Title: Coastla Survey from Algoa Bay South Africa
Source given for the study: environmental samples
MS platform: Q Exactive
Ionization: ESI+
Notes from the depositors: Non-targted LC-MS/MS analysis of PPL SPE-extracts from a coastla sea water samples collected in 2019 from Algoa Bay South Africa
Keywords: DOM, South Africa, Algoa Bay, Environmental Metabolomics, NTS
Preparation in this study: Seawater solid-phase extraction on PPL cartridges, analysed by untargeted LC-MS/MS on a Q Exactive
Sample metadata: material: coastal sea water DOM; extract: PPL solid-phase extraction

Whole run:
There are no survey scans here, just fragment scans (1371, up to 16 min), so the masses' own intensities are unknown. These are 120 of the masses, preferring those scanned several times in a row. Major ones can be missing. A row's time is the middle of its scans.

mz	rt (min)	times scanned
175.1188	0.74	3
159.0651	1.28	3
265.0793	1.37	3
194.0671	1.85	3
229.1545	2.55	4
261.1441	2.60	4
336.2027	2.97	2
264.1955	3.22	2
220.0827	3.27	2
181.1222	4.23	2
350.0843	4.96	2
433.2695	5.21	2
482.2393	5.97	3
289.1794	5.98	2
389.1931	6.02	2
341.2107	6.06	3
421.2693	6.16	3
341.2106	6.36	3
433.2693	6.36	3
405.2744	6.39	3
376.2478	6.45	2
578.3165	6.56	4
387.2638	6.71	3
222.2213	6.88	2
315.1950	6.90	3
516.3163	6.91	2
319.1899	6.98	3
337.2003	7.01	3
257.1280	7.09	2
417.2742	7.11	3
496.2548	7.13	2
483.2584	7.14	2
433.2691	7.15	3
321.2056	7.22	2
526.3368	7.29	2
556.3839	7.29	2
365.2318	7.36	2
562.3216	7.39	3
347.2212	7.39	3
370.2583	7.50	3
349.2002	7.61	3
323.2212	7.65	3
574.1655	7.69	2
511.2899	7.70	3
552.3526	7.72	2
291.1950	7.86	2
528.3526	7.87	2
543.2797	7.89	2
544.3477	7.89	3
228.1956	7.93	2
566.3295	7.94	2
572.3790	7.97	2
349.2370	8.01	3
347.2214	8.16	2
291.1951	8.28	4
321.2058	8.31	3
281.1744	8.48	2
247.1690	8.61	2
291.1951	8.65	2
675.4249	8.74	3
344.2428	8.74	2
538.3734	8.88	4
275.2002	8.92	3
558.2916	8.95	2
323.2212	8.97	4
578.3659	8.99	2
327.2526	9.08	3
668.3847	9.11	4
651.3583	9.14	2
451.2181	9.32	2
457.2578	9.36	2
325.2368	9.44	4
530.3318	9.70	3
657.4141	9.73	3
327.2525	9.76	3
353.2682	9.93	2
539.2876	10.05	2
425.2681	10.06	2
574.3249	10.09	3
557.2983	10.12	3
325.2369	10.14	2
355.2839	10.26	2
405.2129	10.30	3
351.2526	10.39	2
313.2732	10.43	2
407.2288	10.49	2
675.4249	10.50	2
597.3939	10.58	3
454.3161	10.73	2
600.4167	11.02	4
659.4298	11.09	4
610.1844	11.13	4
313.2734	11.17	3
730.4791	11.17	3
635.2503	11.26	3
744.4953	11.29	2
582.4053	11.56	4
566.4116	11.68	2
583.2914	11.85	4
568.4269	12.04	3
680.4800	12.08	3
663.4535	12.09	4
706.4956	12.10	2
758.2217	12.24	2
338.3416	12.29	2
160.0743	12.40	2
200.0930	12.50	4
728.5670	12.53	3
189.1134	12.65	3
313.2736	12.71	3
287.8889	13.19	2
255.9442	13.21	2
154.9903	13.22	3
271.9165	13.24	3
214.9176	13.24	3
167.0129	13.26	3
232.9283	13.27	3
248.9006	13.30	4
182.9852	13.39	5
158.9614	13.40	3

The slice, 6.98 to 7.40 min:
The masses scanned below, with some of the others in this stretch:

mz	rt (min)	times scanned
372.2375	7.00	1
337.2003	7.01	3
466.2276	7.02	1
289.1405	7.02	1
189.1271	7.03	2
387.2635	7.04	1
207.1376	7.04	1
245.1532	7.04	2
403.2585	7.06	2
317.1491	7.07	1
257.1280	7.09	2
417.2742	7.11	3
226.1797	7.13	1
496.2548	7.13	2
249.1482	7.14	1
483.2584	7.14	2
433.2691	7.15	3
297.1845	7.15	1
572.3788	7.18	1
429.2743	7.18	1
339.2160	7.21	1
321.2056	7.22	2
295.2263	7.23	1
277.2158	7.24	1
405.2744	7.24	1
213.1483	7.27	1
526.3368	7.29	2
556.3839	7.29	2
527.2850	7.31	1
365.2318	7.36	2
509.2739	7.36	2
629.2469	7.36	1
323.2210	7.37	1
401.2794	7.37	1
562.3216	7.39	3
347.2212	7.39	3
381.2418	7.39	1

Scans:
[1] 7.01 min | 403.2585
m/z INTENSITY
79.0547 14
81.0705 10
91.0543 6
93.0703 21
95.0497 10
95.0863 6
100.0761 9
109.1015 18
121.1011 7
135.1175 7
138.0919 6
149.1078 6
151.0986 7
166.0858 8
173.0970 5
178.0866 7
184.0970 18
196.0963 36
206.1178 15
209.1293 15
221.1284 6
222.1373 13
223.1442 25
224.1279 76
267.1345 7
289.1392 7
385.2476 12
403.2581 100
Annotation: Composition C23H35N2O4+; not identified further.
Assigned peaks: 79.0547: C6H7+ | 81.0705: C6H9+ | 91.0543: C7H7+ | 93.0703: C7H9+ | 95.0497: C6H7O+ | 95.0863: C7H11+ | 100.0761: C5H10NO+ | 109.1015: C8H13+ | 135.1175: C10H15+ | 138.0919: C8H12NO+ | 149.1078: C9H13N2+ | 166.0858: C9H12NO2+ | 173.0970: C12H13O+ | 178.0866: C10H12NO2+ | 184.0970: C9H14NO3+ | 196.0963: C10H14NO3+ | 206.1178: C12H16NO2+ | 209.1293: C11H17N2O2+ | 221.1284: C12H17N2O2+ | 222.1373: C12H18N2O2+• | 223.1442: C12H19N2O2+ | 224.1279: C12H18NO3+ | 267.1345: C13H19N2O4+ | 403.2581: C23H35N2O4+ precursor
Possible structures for C23H34N2O4 [M+H]+ (probability): Mandelicacidbenzylester, CC(C)(NC(=O)C1CCC2C3CCC4NC(=O)C=CC4(C)C3CCC12C)C(=O)O (0.17) | none of these (0.83)

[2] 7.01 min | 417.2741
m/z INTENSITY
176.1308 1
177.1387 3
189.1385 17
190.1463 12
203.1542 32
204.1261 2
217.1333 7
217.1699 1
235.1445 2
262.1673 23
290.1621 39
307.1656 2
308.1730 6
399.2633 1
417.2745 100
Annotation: Best formula C24H36N2O4 as [M+H]+; not identified further.
Assigned peaks: 177.1387: C11H17N2+ | 189.1385: C12H17N2+ | 190.1463: C12H18N2+• | 203.1542: C13H19N2+ | 217.1333: C13H17N2O+ | 235.1445: C13H19N2O2+ | 262.1673: C15H22N2O2+• | 290.1621: C16H22N2O3+• | 307.1656: C16H23N2O4+ | 308.1730: C16H24N2O4+• | 417.2745: C24H37N2O4+ precursor

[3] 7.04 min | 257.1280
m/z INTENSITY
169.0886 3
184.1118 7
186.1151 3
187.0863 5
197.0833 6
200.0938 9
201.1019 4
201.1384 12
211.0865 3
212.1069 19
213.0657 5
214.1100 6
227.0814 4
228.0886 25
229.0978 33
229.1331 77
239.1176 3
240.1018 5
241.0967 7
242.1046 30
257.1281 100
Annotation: Composition C15H17N2O2+; not identified further. May be an in-source fragment.
Assigned peaks: 184.1118: C13H14N+ | 187.0863: C11H11N2O+ | 200.0938: C12H12N2O+• | 201.1019: C12H13N2O+ | 201.1384: C13H17N2+ | 211.0865: C13H11N2O+ | 212.1069: C14H14NO+ | 213.0657: C12H9N2O2+ | 227.0814: C13H11N2O2+ | 229.0978: C13H13N2O2+ | 229.1331: C14H17N2O+ | 240.1018: C15H14NO2+ | 241.0967: C14H13N2O2+ | 242.1046: C14H14N2O2+• | 257.1281: C15H17N2O2+ precursor

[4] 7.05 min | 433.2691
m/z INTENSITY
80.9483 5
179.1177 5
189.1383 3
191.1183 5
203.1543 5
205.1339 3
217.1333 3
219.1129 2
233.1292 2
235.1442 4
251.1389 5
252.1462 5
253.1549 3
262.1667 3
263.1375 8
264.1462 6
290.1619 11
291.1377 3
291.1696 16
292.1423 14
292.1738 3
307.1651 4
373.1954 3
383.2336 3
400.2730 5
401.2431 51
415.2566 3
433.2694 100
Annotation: Tentative composition C24H37N2O5+.
Assigned peaks: 179.1177: C10H15N2O+ | 189.1383: C12H17N2+ | 191.1183: C11H15N2O+ | 203.1543: C13H19N2+ | 205.1339: C12H17N2O+ | 217.1333: C13H17N2O+ | 219.1129: C12H15N2O2+ | 233.1292: C13H17N2O2+ | 235.1442: C13H19N2O2+ | 251.1389: C13H19N2O3+ | 253.1549: C13H21N2O3+ | 292.1423: C15H20N2O4+• | 307.1651: C16H23N2O4+ | 383.2336: C23H31N2O3+ | 401.2431: C23H33N2O4+ | 433.2694: C24H37N2O5+ precursor

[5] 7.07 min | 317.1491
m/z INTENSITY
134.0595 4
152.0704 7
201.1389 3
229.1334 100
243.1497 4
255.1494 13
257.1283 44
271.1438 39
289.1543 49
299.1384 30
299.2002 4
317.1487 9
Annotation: C17H21N2O4+; most likely C17H20N2O4 as [M+H]+. No structure assigned.
Assigned peaks: 152.0704: C8H10NO2+ | 229.1334: C14H17N2O+ | 243.1497: C15H19N2O+ | 255.1494: C16H19N2O+ | 257.1283: C15H17N2O2+ | 271.1438: C16H19N2O2+ | 289.1543: C16H21N2O3+ | 317.1487: C17H21N2O4+ precursor
Possible structures for C17H20N2O4 [M+H]+ (probability): CCC1=C(C)C(=O)NC1=Cc1[nH]c(C=O)c(CCC(=O)O)c1C (in silico) (0.11) | CCC1=C(C)C(=Cc2[nH]c(C=O)c(CCC(=O)O)c2C)NC1=O (in silico) (0.05) | none of these (0.84)

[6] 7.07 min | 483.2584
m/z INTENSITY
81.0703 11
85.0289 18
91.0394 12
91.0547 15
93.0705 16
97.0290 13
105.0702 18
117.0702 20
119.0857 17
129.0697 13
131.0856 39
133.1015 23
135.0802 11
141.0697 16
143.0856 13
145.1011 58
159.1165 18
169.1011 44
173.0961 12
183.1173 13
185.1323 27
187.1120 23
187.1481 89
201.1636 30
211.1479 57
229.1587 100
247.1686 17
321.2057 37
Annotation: Composition C25H39O9+; not identified further.
Assigned peaks: 81.0703: C6H9+ | 85.0289: C4H5O2+ | 91.0394: C3H7O3+ | 91.0547: C7H7+ | 93.0705: C7H9+ | 97.0290: C5H5O2+ | 105.0702: C8H9+ | 117.0702: C9H9+ | 119.0857: C9H11+ | 129.0697: C10H9+ | 131.0856: C10H11+ | 135.0802: C9H11O+ | 141.0697: C11H9+ | 143.0856: C11H11+ | 145.1011: C11H13+ | 159.1165: C12H15+ | 169.1011: C13H13+ | 173.0961: C12H13O+ | 183.1173: C14H15+ | 185.1323: C14H17+ | 187.1120: C13H15O+ | 187.1481: C14H19+ | 201.1636: C15H21+ | 211.1479: C16H19+ | 229.1587: C16H21O+ | 321.2057: C19H29O4+

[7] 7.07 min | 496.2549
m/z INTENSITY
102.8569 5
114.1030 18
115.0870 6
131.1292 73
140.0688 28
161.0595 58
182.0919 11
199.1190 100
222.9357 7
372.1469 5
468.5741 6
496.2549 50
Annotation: Tentative composition C25H38NO9+. This scan alone may not settle the call.

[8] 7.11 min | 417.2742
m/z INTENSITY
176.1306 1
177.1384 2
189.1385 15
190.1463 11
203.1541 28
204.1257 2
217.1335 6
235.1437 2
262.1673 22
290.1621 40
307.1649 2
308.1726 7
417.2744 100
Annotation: Level 4: C24H36N2O4 | [M+H]+.
Assigned peaks: 177.1384: C11H17N2+ | 189.1385: C12H17N2+ | 190.1463: C12H18N2+• | 203.1541: C13H19N2+ | 217.1335: C13H17N2O+ | 235.1437: C13H19N2O2+ | 262.1673: C15H22N2O2+• | 290.1621: C16H22N2O3+• | 307.1649: C16H23N2O4+ | 308.1726: C16H24N2O4+• | 417.2744: C24H37N2O4+ precursor

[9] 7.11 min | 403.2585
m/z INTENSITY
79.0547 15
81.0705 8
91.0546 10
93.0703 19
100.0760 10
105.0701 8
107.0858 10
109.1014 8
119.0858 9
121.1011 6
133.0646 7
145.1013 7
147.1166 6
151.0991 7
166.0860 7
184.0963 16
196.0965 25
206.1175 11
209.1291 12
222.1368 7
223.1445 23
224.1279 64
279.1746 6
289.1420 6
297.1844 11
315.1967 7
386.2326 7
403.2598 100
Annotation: Composition C23H35N2O4+; not identified further.
Assigned peaks: 79.0547: C6H7+ | 81.0705: C6H9+ | 91.0546: C7H7+ | 93.0703: C7H9+ | 100.0760: C5H10NO+ | 105.0701: C8H9+ | 107.0858: C8H11+ | 109.1014: C8H13+ | 119.0858: C9H11+ | 133.0646: C9H9O+ | 145.1013: C11H13+ | 147.1166: C11H15+ | 151.0991: C9H13NO+• | 166.0860: C9H12NO2+ | 184.0963: C9H14NO3+ | 196.0965: C10H14NO3+ | 206.1175: C12H16NO2+ | 209.1291: C11H17N2O2+ | 222.1368: C12H18N2O2+• | 223.1445: C12H19N2O2+ | 224.1279: C12H18NO3+ | 279.1746: C20H23O+ | 315.1967: C20H27O3+ | 386.2326: C23H32NO4+ | 403.2598: C23H35N2O4+ precursor
Possible structures for C23H34N2O4 [M+H]+ (probability): Mandelicacidbenzylester, CC(C)(NC(=O)C1CCC2C3CCC4NC(=O)C=CC4(C)C3CCC12C)C(=O)O (0.17) | none of these (0.83)

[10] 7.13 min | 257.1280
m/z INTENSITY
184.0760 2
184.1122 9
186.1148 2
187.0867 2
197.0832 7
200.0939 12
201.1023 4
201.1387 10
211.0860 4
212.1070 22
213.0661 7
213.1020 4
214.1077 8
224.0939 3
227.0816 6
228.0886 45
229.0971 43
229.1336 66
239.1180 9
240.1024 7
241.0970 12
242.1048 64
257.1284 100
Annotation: Composition C15H17N2O2+; not identified further. May be an in-source fragment.
Assigned peaks: 184.1122: C13H14N+ | 197.0832: C13H11NO+• | 200.0939: C12H12N2O+• | 201.1023: C12H13N2O+ | 201.1387: C13H17N2+ | 211.0860: C13H11N2O+ | 212.1070: C14H14NO+ | 213.0661: C12H9N2O2+ | 213.1020: C13H13N2O+ | 227.0816: C13H11N2O2+ | 229.0971: C13H13N2O2+ | 229.1336: C14H17N2O+ | 239.1180: C15H15N2O+ | 240.1024: C15H14NO2+ | 241.0970: C14H13N2O2+ | 242.1048: C14H14N2O2+• | 257.1284: C15H17N2O2+ precursor

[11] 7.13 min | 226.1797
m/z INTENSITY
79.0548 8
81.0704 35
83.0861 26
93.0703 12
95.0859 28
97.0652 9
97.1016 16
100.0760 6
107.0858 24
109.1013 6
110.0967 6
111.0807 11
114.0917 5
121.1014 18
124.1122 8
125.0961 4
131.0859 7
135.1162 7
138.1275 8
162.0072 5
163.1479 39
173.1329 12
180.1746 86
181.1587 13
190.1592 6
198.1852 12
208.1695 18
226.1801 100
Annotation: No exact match. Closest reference: Brassylic acid, O=C(O)CCCCCCCCCCCC(=O)O ([M+H-H2O]+ 227.1642), shifted by -0.9840 (+HN -O). Ion formula C13H24NO2+. Reads as O replaced by NH (such as acid to amide). Treat the relationship as a lead only.
Assigned peaks: 79.0548: C6H7+ | 81.0704: C6H9+ | 83.0861: C6H11+ | 93.0703: C7H9+ | 95.0859: C7H11+ | 97.0652: C6H9O+ | 97.1016: C7H13+ | 100.0760: C5H10NO+ | 107.0858: C8H11+ | 109.1013: C8H13+ | 110.0967: C7H12N+ | 111.0807: C7H11O+ | 114.0917: C6H12NO+ | 124.1122: C8H14N+ | 125.0961: C8H13O+ | 131.0859: C10H11+ | 135.1162: C10H15+ | 138.1275: C9H16N+ | 163.1479: C12H19+ | 173.1329: C13H17+ | 180.1746: C12H22N+ | 181.1587: C12H21O+ | 190.1592: C13H20N+ | 208.1695: C13H22NO+ | 226.1801: C13H24NO2+ precursor

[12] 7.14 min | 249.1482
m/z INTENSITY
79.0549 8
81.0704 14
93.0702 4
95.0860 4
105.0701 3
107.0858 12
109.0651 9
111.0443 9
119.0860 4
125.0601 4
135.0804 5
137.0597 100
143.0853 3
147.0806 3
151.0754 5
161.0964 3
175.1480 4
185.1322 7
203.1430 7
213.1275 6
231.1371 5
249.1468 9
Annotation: C15H21O3+; most likely C15H20O3 as [M+H]+. No structure assigned.
Assigned peaks: 79.0549: C6H7+ | 81.0704: C6H9+ | 95.0860: C7H11+ | 107.0858: C8H11+ | 109.0651: C7H9O+ | 111.0443: C6H7O2+ | 119.0860: C9H11+ | 125.0601: C7H9O2+ | 135.0804: C9H11O+ | 137.0597: C8H9O2+ | 151.0754: C9H11O2+ | 175.1480: C13H19+ | 185.1322: C14H17+ | 203.1430: C14H19O+ | 213.1275: C15H17O+ | 249.1468: C15H21O3+ precursor

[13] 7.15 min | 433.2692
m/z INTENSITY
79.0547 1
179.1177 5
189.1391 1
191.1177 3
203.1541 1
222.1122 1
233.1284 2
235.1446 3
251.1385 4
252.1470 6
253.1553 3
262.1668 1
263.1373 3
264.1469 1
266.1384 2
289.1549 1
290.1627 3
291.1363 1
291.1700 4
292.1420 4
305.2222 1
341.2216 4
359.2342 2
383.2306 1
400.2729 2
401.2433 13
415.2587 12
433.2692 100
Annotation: Tentative composition C24H37N2O5+.
Assigned peaks: 79.0547: C6H7+ | 179.1177: C10H15N2O+ | 189.1391: C12H17N2+ | 191.1177: C11H15N2O+ | 203.1541: C13H19N2+ | 222.1122: C12H16NO3+ | 233.1284: C13H17N2O2+ | 235.1446: C13H19N2O2+ | 251.1385: C13H19N2O3+ | 252.1470: C13H20N2O3+• | 253.1553: C13H21N2O3+ | 266.1384: C14H20NO4+ | 289.1549: C16H21N2O3+ | 290.1627: C16H22N2O3+• | 291.1700: C16H23N2O3+ | 292.1420: C15H20N2O4+• | 305.2222: C18H29N2O2+ | 359.2342: C21H31N2O3+ | 401.2433: C23H33N2O4+ | 415.2587: C24H35N2O4+ | 433.2692: C24H37N2O5+ precursor

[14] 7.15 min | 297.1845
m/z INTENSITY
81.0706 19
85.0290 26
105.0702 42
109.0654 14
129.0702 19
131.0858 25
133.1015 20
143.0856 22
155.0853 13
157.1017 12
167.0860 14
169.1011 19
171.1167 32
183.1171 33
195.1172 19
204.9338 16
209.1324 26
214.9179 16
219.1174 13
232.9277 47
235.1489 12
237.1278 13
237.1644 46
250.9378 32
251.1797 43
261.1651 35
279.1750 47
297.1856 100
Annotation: Composition C20H25O2+; not identified further.
Assigned peaks: 81.0706: C6H9+ | 85.0290: C4H5O2+ | 105.0702: C8H9+ | 109.0654: C7H9O+ | 129.0702: C10H9+ | 131.0858: C10H11+ | 143.0856: C11H11+ | 155.0853: C12H11+ | 157.1017: C12H13+ | 167.0860: C13H11+ | 169.1011: C13H13+ | 171.1167: C13H15+ | 183.1171: C14H15+ | 195.1172: C15H15+ | 209.1324: C16H17+ | 219.1174: C17H15+ | 235.1489: C18H19+ | 237.1278: C17H17O+ | 237.1644: C18H21+ | 251.1797: C19H23+ | 261.1651: C20H21+ | 279.1750: C20H23O+ | 297.1856: C20H25O2+ precursor

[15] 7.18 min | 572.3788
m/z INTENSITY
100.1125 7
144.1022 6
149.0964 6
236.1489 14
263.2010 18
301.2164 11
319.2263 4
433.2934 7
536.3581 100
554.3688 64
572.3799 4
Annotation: Tentative composition C30H54NO9+.
Assigned peaks: 100.1125: C6H14N+ | 144.1022: C7H14NO2+ | 149.0964: C10H13O+ | 236.1489: C10H22NO5+ | 263.2010: C17H27O2+ | 301.2164: C20H29O2+ | 536.3581: C30H50NO7+ | 554.3688: C30H52NO8+ | 572.3799: C30H54NO9+ precursor

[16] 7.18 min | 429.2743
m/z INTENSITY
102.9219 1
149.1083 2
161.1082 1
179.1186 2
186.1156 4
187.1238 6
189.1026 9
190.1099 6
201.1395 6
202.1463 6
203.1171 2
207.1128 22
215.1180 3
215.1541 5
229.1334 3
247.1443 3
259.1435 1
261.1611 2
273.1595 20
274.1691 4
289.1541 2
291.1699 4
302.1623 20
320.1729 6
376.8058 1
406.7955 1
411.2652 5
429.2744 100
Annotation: Tentative composition C25H37N2O4+.
Assigned peaks: 149.1083: C9H13N2+ | 161.1082: C10H13N2+ | 179.1186: C10H15N2O+ | 186.1156: C12H14N2+• | 187.1238: C12H15N2+ | 189.1026: C11H13N2O+ | 190.1099: C11H14N2O+• | 201.1395: C13H17N2+ | 202.1463: C13H18N2+• | 207.1128: C11H15N2O2+ | 215.1180: C13H15N2O+ | 215.1541: C14H19N2+ | 229.1334: C14H17N2O+ | 247.1443: C14H19N2O2+ | 259.1435: C15H19N2O2+ | 261.1611: C15H21N2O2+ | 273.1595: C16H21N2O2+ | 291.1699: C16H23N2O3+ | 302.1623: C17H22N2O3+• | 320.1729: C17H24N2O4+• | 411.2652: C25H35N2O3+ | 429.2744: C25H37N2O4+ precursor

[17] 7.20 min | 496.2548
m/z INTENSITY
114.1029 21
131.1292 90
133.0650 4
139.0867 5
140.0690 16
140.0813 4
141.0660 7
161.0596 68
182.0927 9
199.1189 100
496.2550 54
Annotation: Tentative composition C25H38NO9+. This scan alone may not settle the call.

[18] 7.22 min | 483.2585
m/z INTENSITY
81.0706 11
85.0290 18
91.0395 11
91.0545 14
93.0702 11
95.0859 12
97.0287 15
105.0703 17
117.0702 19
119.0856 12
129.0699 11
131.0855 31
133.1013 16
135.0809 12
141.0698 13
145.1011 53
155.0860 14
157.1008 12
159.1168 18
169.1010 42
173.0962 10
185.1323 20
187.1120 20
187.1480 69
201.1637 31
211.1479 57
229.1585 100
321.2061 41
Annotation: Composition C25H39O9+; not identified further.
Assigned peaks: 81.0706: C6H9+ | 85.0290: C4H5O2+ | 91.0395: C3H7O3+ | 91.0545: C7H7+ | 93.0702: C7H9+ | 95.0859: C7H11+ | 97.0287: C5H5O2+ | 105.0703: C8H9+ | 117.0702: C9H9+ | 119.0856: C9H11+ | 129.0699: C10H9+ | 131.0855: C10H11+ | 135.0809: C9H11O+ | 141.0698: C11H9+ | 145.1011: C11H13+ | 155.0860: C12H11+ | 157.1008: C12H13+ | 159.1168: C12H15+ | 169.1010: C13H13+ | 173.0962: C12H13O+ | 185.1323: C14H17+ | 187.1120: C13H15O+ | 187.1480: C14H19+ | 201.1637: C15H21+ | 211.1479: C16H19+ | 229.1585: C16H21O+ | 321.2061: C19H29O4+

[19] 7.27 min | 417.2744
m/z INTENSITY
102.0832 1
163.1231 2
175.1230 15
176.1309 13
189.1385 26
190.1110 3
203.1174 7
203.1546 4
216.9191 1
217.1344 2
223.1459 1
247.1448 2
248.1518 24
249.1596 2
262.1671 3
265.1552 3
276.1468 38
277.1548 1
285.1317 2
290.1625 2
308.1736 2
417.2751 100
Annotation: Formula candidates: C24H37N2O4+, score 0.62. The first would be C24H36N2O4 as [M+H]+. Assuming C24H37N2O4+: assigned ions: 265.1552 C14H21N2O3+, 249.1596 C14H21N2O2+, 247.1448 C14H19N2O2+, 217.1344 C13H17N2O+, 203.1546 C13H19N2+, 203.1174 C12H15N2O+, 189.1385 C12H17N2+, 175.1230 C11H15N2+, 163.1231 C10H15N2+. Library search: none.

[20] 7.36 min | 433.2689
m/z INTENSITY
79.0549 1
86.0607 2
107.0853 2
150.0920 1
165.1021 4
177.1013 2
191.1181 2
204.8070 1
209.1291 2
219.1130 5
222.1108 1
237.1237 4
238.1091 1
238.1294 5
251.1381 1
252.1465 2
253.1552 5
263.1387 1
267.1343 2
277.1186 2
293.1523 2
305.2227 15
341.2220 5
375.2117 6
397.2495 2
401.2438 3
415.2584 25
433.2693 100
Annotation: Mass differences fit H2O to 415.2584, CH4O to 401.2438. Small ions: 165.1021 C9H13N2O+, 150.0920 C9H12NO+, 107.0853 C8H11+. No confident formula. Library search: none.

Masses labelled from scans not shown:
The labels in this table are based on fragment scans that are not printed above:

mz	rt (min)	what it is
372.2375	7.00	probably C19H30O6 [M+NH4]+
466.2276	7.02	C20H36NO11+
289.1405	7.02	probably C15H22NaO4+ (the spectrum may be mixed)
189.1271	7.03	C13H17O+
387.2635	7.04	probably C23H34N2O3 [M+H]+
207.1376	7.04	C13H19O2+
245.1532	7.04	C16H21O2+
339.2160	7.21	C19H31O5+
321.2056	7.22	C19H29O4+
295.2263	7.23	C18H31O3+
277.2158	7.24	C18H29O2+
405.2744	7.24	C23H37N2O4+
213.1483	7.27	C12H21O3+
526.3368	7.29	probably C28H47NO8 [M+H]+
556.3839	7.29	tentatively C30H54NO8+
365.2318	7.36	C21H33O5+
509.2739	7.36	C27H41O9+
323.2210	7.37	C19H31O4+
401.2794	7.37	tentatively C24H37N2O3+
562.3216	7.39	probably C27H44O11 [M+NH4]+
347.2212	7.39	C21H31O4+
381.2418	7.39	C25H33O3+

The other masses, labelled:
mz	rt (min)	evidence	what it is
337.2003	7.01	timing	probably [M+H-H2O]+ of the molecule that gives 372.2375 (C19H30O6)
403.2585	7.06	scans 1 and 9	C23H35N2O4+
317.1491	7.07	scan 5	probably C17H20N2O4 [M+H]+
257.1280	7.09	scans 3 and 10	C15H17N2O2+
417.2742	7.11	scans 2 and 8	probably C24H36N2O4 [M+H]+
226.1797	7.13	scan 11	C13H24NO2+
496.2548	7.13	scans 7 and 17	tentatively C25H38NO9+
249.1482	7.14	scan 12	probably C15H20O3 [M+H]+
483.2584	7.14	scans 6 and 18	C25H39O9+
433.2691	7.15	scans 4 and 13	tentatively C24H37N2O5+
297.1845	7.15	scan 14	C20H25O2+
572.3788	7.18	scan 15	tentatively C30H54NO9+
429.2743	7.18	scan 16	tentatively C25H37N2O4+
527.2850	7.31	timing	probably [M+H-H2O]+ of the molecule that gives 562.3216 (C27H44O11)
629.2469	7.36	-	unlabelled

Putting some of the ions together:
- At 7.00 min, 2 masses probably come from one molecule, C19H30O6: 372.2375 [M+NH4]+ and 337.2003 [M+H-H2O]+.
- At 7.39 min, 2 masses probably come from one molecule, C27H44O11: 562.3216 [M+NH4]+ and 527.2850 [M+H-H2O]+.